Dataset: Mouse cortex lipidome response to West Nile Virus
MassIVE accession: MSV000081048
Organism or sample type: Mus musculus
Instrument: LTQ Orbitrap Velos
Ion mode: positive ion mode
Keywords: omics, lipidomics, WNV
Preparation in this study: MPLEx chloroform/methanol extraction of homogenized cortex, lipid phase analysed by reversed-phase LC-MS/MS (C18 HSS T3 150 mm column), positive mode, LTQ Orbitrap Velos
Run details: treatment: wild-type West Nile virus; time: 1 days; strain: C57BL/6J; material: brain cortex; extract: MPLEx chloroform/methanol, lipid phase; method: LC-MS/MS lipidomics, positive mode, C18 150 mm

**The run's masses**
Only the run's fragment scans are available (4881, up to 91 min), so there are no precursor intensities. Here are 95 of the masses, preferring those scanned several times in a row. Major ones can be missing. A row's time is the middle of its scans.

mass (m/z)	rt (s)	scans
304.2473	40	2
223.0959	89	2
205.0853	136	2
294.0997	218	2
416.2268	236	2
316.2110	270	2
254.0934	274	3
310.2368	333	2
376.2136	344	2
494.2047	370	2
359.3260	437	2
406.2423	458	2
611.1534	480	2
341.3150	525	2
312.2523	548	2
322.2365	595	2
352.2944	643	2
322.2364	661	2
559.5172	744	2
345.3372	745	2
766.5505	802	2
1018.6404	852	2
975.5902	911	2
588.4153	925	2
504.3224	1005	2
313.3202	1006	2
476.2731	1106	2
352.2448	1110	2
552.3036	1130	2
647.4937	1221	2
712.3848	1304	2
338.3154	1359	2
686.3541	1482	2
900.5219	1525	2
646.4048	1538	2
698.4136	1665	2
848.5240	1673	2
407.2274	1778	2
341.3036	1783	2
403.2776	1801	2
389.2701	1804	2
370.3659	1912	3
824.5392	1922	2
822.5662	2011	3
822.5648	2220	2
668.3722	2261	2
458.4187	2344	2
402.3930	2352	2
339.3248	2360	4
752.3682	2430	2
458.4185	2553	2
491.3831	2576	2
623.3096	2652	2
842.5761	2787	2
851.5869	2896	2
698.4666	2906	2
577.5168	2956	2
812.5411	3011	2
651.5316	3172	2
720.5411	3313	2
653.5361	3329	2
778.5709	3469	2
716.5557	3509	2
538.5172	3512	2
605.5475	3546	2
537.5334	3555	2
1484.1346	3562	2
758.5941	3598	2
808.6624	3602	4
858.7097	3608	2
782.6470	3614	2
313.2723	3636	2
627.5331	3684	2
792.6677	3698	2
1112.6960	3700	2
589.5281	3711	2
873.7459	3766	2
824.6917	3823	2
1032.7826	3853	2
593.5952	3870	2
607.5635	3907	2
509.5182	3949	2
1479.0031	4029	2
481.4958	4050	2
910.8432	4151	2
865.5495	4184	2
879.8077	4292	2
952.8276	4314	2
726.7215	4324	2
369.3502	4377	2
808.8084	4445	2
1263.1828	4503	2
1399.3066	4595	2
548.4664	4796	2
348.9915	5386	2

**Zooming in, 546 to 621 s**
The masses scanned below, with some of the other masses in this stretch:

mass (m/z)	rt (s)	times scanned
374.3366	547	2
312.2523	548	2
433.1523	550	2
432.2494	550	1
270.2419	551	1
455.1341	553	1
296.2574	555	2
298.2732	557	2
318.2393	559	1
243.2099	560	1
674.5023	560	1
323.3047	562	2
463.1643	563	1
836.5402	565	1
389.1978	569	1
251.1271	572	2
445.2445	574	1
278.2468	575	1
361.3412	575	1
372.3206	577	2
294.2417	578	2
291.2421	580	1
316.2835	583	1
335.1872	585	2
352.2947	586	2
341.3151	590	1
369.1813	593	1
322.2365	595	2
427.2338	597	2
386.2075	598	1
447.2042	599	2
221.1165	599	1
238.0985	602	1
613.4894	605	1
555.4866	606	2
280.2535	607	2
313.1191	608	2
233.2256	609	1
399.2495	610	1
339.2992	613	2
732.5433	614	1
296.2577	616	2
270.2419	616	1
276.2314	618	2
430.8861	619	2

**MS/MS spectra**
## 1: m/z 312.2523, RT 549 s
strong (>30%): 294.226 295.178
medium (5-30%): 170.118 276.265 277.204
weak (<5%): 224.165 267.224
Composition C18H34NO3+; not identified further. A better scan would help confirm this. Much of the strong signal is not assigned to this ion.

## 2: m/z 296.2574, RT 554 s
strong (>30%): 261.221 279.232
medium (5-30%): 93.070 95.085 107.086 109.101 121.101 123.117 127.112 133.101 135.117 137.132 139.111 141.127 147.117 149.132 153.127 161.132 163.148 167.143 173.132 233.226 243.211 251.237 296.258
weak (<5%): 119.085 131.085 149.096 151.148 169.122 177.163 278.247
Composition C18H34NO2+; not identified further.
Fragment ions:
  m/z 296.258 C18H34NO2+ precursor
  m/z 279.232 C18H31O2+ (loss of NH3)
  m/z 278.247 C18H32NO+ (loss of H2O)
  m/z 261.221 C18H29O+ (loss of H2O + NH3)
  m/z 251.237 C17H31O+ (loss of CH3NO)
  m/z 243.211 C18H27+ (loss of 2 H2O + NH3)
  m/z 233.226 C17H29+ (loss of CH5NO2)
  m/z 177.163 C13H21+ (loss of C5H13NO2)
  m/z 169.122 C10H17O2+ (loss of C8H17N)
  m/z 167.143 C11H19O+ (loss of C7H15NO)
  m/z 163.148 C12H19+ (loss of C6H15NO2)
  m/z 161.132 C12H17+
  m/z 153.127 C10H17O+ (loss of C8H17NO)
  m/z 151.148 C11H19+ (loss of C7H15NO2)
  m/z 149.132 C11H17+ (loss of C7H17NO2)
  m/z 149.096 C10H13O+
  m/z 147.117 C11H15+
  m/z 141.127 C9H17O+ (loss of C9H17NO)
  m/z 139.111 C9H15O+ (loss of C9H19NO)
  m/z 137.132 C10H17+ (loss of C8H17NO2)
  m/z 135.117 C10H15+ (loss of C8H19NO2)
  m/z 133.101 C10H13+
  m/z 131.085 C10H11+
  m/z 127.112 C8H15O+ (loss of C10H19NO)
  m/z 123.117 C9H15+ (loss of C9H19NO2)
  m/z 121.101 C9H13+ (loss of C9H21NO2)
  m/z 119.085 C9H11+
  m/z 109.101 C8H13+ (loss of C10H21NO2)
  m/z 107.086 C8H11+ (loss of C10H23NO2)
  m/z 95.085 C7H11+
  m/z 93.070 C7H9+

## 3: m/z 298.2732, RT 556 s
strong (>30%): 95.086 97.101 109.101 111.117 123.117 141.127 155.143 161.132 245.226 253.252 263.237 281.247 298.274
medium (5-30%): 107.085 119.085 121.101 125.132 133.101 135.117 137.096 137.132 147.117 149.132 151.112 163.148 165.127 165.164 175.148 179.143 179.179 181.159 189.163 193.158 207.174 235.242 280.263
Composition C18H36NO2+; not identified further.
Possible structures for C18H35NO2 [M+H]+ (probability):
  26% 10-oxooctadecanamide, CCCCCCCCC(=O)CCCCCCCCC(N)=O
  8% 8-(3-octyloxiran-2-yl)octanamide, CCCCCCCCC1OC1CCCCCCCC(N)=O
  66% not listed
Fragment ions:
  m/z 298.274 C18H36NO2+ precursor
  m/z 281.247 C18H33O2+ (loss of NH3)
  m/z 280.263 C18H34NO+ (loss of H2O)
  m/z 263.237 C18H31O+ (loss of H2O + NH3)
  m/z 253.252 C17H33O+ (loss of CH3NO)
  m/z 245.226 C18H29+ (loss of 2 H2O + NH3)
  m/z 235.242 C17H31+ (loss of CH5NO2)
  m/z 181.159 C12H21O+ (loss of C6H15NO)
  m/z 179.179 C13H23+ (loss of C5H13NO2)
  m/z 165.164 C12H21+ (loss of C6H15NO2)
  m/z 163.148 C12H19+
  m/z 161.132 C12H17+
  m/z 155.143 C10H19O+ (loss of C8H17NO)
  m/z 151.112 C10H15O+
  m/z 149.132 C11H17+
  m/z 147.117 C11H15+
  m/z 141.127 C9H17O+ (loss of C9H19NO)
  m/z 137.132 C10H17+ (loss of C8H19NO2)
  m/z 137.096 C9H13O+
  m/z 135.117 C10H15+
  m/z 133.101 C10H13+
  m/z 125.132 C9H17+ (loss of C9H19NO2)
  m/z 123.117 C9H15+ (loss of C9H21NO2)
  m/z 121.101 C9H13+
  m/z 119.085 C9H11+
  m/z 111.117 C8H15+ (loss of C10H21NO2)
  m/z 109.101 C8H13+ (loss of C10H23NO2)
  m/z 107.085 C8H11+
  m/z 97.101 C7H13+
  m/z 95.086 C7H11+

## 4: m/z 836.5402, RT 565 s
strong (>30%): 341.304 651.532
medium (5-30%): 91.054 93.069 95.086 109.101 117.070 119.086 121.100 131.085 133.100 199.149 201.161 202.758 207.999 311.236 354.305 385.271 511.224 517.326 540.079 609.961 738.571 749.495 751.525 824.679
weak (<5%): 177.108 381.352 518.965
[M+H]+ of PS 40:6, C46H78NO10P (rule-based lipid annotation). Sum composition; the individual chains are not resolved.
Fragment ions:
  m/z 751.525 C43H76O8P+ (loss of C3H3NO2)
  m/z 517.326 C27H50O7P+
  m/z 385.271 C18H42O6P+
  m/z 381.352 C28H45+
  m/z 341.304 C21H41O3+
  m/z 311.236 C22H31O+
  m/z 199.149 C15H19+
  m/z 133.100 C10H13+
  m/z 131.085 C10H11+
  m/z 119.086 C9H11+
  m/z 117.070 C9H9+
  m/z 109.101 C8H13+
  m/z 95.086 C7H11+
  m/z 93.069 C7H9+
  m/z 91.054 C7H7+

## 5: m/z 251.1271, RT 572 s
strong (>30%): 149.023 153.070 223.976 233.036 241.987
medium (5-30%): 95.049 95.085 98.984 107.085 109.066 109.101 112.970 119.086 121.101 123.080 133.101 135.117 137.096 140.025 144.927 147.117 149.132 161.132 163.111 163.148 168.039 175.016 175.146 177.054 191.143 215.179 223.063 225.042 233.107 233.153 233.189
C14H19O4+; most likely C14H18O4 as [M+H]+. No structure assigned. Class: Benzene and substituted derivatives.
Fragment ions:
  m/z 177.054 C10H9O3+ (loss of C4H10O)
  m/z 163.148 C12H19+ (loss of C2O4)
  m/z 163.111 C11H15O+ (loss of C3H4O3)
  m/z 161.132 C12H17+ (loss of C2H2O4)
  m/z 153.070 C12H9+
  m/z 149.132 C11H17+ (loss of C3H2O4)
  m/z 149.023 C8H5O3+ (loss of C6H14O)
  m/z 147.117 C11H15+ (loss of C3H4O4)
  m/z 137.096 C9H13O+ (loss of C5H6O3)
  m/z 135.117 C10H15+ (loss of C4H4O4)
  m/z 133.101 C10H13+ (loss of C4H6O4)
  m/z 123.080 C8H11O+ (loss of C6H8O3)
  m/z 121.101 C9H13+ (loss of C5H6O4)
  m/z 119.086 C9H11+ (loss of C5H8O4)
  m/z 109.101 C8H13+ (loss of C6H6O4)
  m/z 107.085 C8H11+ (loss of C6H8O4)
  m/z 95.085 C7H11+ (loss of C7H8O4)
  m/z 95.049 C6H7O+ (loss of C8H12O3)

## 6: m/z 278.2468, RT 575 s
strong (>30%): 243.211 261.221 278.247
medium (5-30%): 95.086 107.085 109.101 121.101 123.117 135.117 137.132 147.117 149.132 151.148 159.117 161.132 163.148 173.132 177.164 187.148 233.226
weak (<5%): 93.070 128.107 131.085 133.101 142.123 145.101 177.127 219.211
Composition C18H32NO+; not identified further.
Fragment ions:
  m/z 278.247 C18H32NO+ precursor
  m/z 261.221 C18H29O+ (loss of NH3)
  m/z 243.211 C18H27+ (loss of H2O + NH3)
  m/z 233.226 C17H29+ (loss of CH3NO)
  m/z 219.211 C16H27+ (loss of C2H5NO)
  m/z 177.164 C13H21+ (loss of C5H11NO)
  m/z 177.127 C12H17O+ (loss of C6H15N)
  m/z 163.148 C12H19+ (loss of C6H13NO)
  m/z 161.132 C12H17+ (loss of C6H15NO)
  m/z 151.148 C11H19+ (loss of C7H13NO)
  m/z 149.132 C11H17+ (loss of C7H15NO)
  m/z 147.117 C11H15+ (loss of C7H17NO)
  m/z 145.101 C11H13+
  m/z 142.123 C8H16NO+ (loss of C10H16)
  m/z 137.132 C10H17+ (loss of C8H15NO)
  m/z 135.117 C10H15+ (loss of C8H17NO)
  m/z 133.101 C10H13+ (loss of C8H19NO)
  m/z 131.085 C10H11+
  m/z 128.107 C7H14NO+ (loss of C11H18)
  m/z 123.117 C9H15+ (loss of C9H17NO)
  m/z 121.101 C9H13+ (loss of C9H19NO)
  m/z 109.101 C8H13+ (loss of C10H19NO)
  m/z 107.085 C8H11+ (loss of C10H21NO)
  m/z 95.086 C7H11+ (loss of C11H21NO)
  m/z 93.070 C7H9+ (loss of C11H23NO)

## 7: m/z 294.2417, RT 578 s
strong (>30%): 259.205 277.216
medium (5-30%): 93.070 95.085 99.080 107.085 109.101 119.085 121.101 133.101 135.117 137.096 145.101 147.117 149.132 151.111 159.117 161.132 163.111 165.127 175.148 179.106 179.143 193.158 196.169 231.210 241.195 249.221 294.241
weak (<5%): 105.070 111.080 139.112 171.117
Composition C18H32NO2+; not identified further.
Fragment ions:
  m/z 294.241 C18H32NO2+ precursor
  m/z 277.216 C18H29O2+ (loss of NH3)
  m/z 259.205 C18H27O+ (loss of H2O + NH3)
  m/z 249.221 C17H29O+ (loss of CH3NO)
  m/z 241.195 C18H25+ (loss of 2 H2O + NH3)
  m/z 231.210 C17H27+ (loss of CH5NO2)
  m/z 196.169 C12H22NO+ (loss of C6H10O)
  m/z 193.158 C13H21O+ (loss of C5H11NO)
  m/z 179.143 C12H19O+ (loss of C6H13NO)
  m/z 179.106 C11H15O2+ (loss of C7H17N)
  m/z 175.148 C13H19+ (loss of C5H13NO2)
  m/z 165.127 C11H17O+ (loss of C7H15NO)
  m/z 163.111 C11H15O+ (loss of C7H17NO)
  m/z 161.132 C12H17+ (loss of C6H15NO2)
  m/z 159.117 C12H15+
  m/z 151.111 C10H15O+ (loss of C8H17NO)
  m/z 149.132 C11H17+ (loss of C7H15NO2)
  m/z 147.117 C11H15+ (loss of C7H17NO2)
  m/z 145.101 C11H13+
  m/z 139.112 C9H15O+ (loss of C9H17NO)
  m/z 137.096 C9H13O+ (loss of C9H19NO)
  m/z 135.117 C10H15+ (loss of C8H17NO2)
  m/z 133.101 C10H13+ (loss of C8H19NO2)
  m/z 121.101 C9H13+ (loss of C9H19NO2)
  m/z 119.085 C9H11+ (loss of C9H21NO2)
  m/z 111.080 C7H11O+ (loss of C11H21NO)
  m/z 109.101 C8H13+ (loss of C10H19NO2)
  m/z 107.085 C8H11+ (loss of C10H21NO2)
  m/z 105.070 C8H9+ (loss of C10H23NO2)
  m/z 99.080 C6H11O+ (loss of C12H21NO)
  m/z 95.085 C7H11+ (loss of C11H21NO2)
  m/z 93.070 C7H9+

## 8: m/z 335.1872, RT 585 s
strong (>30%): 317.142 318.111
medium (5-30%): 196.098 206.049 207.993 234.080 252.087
Composition C19H28ClN2O+; not identified further. A better scan would help confirm this. Much of the strong signal is not assigned to this ion.

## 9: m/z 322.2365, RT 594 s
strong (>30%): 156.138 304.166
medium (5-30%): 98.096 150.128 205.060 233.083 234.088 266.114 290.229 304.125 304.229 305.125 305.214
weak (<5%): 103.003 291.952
C19H32NO3+; most likely C19H31NO3 as [M+H]+. No structure assigned.
Fragment ions:
  m/z 156.138 C9H18NO+ (loss of C10H14O2)
  m/z 150.128 C10H16N+ (loss of C9H16O3)
  m/z 98.096 C6H12N+

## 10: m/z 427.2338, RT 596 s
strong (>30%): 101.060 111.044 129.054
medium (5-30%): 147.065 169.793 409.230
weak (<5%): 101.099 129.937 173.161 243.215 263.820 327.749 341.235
Small ions: 129.054 C6H9O3+, 111.044 C6H7O2+, 101.060 C5H9O2+. Formula candidates: C22H36ClN2O4+ 0.11; C19H41O6P2+ 0.08.

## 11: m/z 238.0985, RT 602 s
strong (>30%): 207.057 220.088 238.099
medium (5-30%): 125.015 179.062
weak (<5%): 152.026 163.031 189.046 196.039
[M+H]+ of Ketamine (C13H16ClNO); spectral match. CNC1(c2ccccc2Cl)CCCCC1=O No standard was run, so an isomer is possible. Compound class: Benzenoids / Benzene and substituted derivatives.
Fragment ions:
  m/z 238.099 C13H17ClNO+ precursor
  m/z 220.088 C13H15ClN+ (loss of H2O)
  m/z 207.057 C12H12ClO+ (loss of CH5N)
  m/z 189.046 C12H10Cl+
  m/z 179.062 C11H12Cl+ (loss of C2H5NO)
  m/z 163.031 C10H8Cl+ (loss of C3H9NO)
  m/z 152.026 C8H7ClN+ (loss of C5H10O)
  m/z 125.015 C7H6Cl+ chlorobenzyl

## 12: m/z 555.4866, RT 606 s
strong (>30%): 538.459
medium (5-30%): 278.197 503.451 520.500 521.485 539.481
Tentatively N-[2-(5-hydroxy-1H-indol-3-yl)ethyl]hexacosanamide, CCCCCCCCCCCCCCCCCCCCCCCCCC(=O)NCCc1c[nH]c2ccc(O)cc12 or a related isomer (C36H62N2O2, [M+H]+). A better scan would help confirm this.
Possible structures for C36H62N2O2 [M+H]+ (probability):
  31% N-[2-(5-hydroxy-1H-indol-3-yl)ethyl]hexacosanamide, CCCCCCCCCCCCCCCCCCCCCCCCCC(=O)NCCc1c[nH]c2ccc(O)cc12
  69% not listed
Fragment ions:
  m/z 538.459 C36H60NO2+ (loss of NH3)

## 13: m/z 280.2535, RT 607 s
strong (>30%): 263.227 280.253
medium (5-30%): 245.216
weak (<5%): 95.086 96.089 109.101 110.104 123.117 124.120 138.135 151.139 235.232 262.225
Losses from the precursor: NH3 to 263.227, H2O + NH3 to 245.216.

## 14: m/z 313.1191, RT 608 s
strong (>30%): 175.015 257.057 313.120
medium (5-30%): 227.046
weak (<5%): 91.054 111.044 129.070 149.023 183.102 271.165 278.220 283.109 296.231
Losses from the precursor: C4H8 to 257.057. Formula candidates: C15H22O5P+ 0.58; C16H22ClO4+ 0.11. The first would be C15H21O5P as [M+H]+. If C15H22O5P+: peaks explained: 283.109 C14H20O4P+, 257.057 C11H14O5P+, 227.046 C10H12O4P+, 175.015 C6H8O4P+, 129.070 C10H9+, 111.044 C6H7O2+, 91.054 C7H7+.

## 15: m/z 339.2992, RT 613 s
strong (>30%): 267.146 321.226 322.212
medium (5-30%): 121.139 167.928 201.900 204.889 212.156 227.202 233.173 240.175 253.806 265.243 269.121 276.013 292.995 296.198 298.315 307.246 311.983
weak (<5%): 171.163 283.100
Tentative composition C20H39N2O2+. A better scan would help confirm this. Much of the strong signal is not assigned to this ion.

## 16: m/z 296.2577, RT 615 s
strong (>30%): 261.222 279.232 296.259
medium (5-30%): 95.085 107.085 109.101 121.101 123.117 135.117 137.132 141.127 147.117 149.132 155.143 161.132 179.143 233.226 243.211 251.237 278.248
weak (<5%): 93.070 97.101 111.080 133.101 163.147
Composition C18H34NO2+; not identified further.
Fragment ions:
  m/z 296.259 C18H34NO2+ precursor
  m/z 279.232 C18H31O2+ (loss of NH3)
  m/z 278.248 C18H32NO+ (loss of H2O)
  m/z 261.222 C18H29O+ (loss of H2O + NH3)
  m/z 251.237 C17H31O+ (loss of CH3NO)
  m/z 243.211 C18H27+ (loss of 2 H2O + NH3)
  m/z 233.226 C17H29+ (loss of CH5NO2)
  m/z 179.143 C12H19O+ (loss of C6H15NO)
  m/z 163.147 C12H19+ (loss of C6H15NO2)
  m/z 161.132 C12H17+
  m/z 155.143 C10H19O+ (loss of C8H15NO)
  m/z 149.132 C11H17+ (loss of C7H17NO2)
  m/z 147.117 C11H15+
  m/z 141.127 C9H17O+ (loss of C9H17NO)
  m/z 137.132 C10H17+ (loss of C8H17NO2)
  m/z 135.117 C10H15+ (loss of C8H19NO2)
  m/z 133.101 C10H13+
  m/z 123.117 C9H15+ (loss of C9H19NO2)
  m/z 121.101 C9H13+ (loss of C9H21NO2)
  m/z 111.080 C7H11O+ (loss of C11H23NO)
  m/z 109.101 C8H13+ (loss of C10H21NO2)
  m/z 107.085 C8H11+ (loss of C10H23NO2)
  m/z 97.101 C7H13+ (loss of C11H21NO2)
  m/z 95.085 C7H11+
  m/z 93.070 C7H9+

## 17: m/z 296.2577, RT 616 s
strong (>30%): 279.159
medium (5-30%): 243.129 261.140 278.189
Tentative composition C18H34NO2+. Another ion of the same compound would help confirm this. Much of the strong signal is not assigned to this ion.

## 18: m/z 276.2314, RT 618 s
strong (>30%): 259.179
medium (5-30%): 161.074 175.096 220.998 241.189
Composition C18H30NO+; not identified further. A better scan would help confirm this. Much of the strong signal is not assigned to this ion.

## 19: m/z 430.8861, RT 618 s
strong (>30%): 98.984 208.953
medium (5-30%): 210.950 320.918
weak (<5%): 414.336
Reads as inorganic or metal-containing ion.

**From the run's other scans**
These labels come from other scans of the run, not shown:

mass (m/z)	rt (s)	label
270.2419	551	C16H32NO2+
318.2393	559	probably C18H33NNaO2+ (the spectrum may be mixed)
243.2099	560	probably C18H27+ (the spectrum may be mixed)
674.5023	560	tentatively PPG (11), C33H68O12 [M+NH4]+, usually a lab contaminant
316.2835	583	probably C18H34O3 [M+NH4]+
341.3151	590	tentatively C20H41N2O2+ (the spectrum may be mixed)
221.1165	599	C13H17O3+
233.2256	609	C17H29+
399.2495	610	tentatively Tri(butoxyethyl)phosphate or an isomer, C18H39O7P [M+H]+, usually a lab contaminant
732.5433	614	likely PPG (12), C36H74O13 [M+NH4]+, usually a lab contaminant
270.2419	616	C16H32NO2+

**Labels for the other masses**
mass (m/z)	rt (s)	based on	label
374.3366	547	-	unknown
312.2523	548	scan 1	probably C18H34NO3+ (the spectrum may be mixed)
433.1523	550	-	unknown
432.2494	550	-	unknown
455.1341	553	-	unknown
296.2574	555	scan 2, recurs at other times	C18H34NO2+ (perhaps background, or a peak's tail)
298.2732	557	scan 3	C18H36NO2+
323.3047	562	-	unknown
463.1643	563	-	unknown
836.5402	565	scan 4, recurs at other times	PS 40:6, C46H78NO10P [M+H]+ (perhaps background, or a peak's tail)
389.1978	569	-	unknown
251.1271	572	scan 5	probably C14H18O4 [M+H]+
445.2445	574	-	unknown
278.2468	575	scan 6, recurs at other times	C18H32NO+ (perhaps background, or a peak's tail)
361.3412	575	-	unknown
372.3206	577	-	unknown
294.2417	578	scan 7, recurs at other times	C18H32NO2+ (perhaps background, or a peak's tail)
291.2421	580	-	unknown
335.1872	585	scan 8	probably C19H28ClN2O+ (the spectrum may be mixed)
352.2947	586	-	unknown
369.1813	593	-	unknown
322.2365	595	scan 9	probably C19H31NO3 [M+H]+
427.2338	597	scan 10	unknown
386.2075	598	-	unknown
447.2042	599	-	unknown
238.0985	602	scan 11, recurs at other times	putatively Ketamine, C13H16ClNO [M+H]+ (perhaps background, or a peak's tail)
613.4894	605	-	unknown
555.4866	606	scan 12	tentatively N-[2-(5-hydroxy-1H-indol-3-yl)ethyl]hexacosanamide or an isomer, C36H62N2O2 [M+H]+
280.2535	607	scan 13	unknown
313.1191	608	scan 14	unknown
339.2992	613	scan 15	tentatively C20H39N2O2+ (the spectrum may be mixed)
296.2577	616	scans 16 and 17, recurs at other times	C18H34NO2+ (perhaps background, or a peak's tail)
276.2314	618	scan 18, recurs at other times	probably C18H30NO+ (the spectrum may be mixed) (perhaps background, or a peak's tail)
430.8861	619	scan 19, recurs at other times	probably an inorganic or metal-containing ion (perhaps background, or a peak's tail)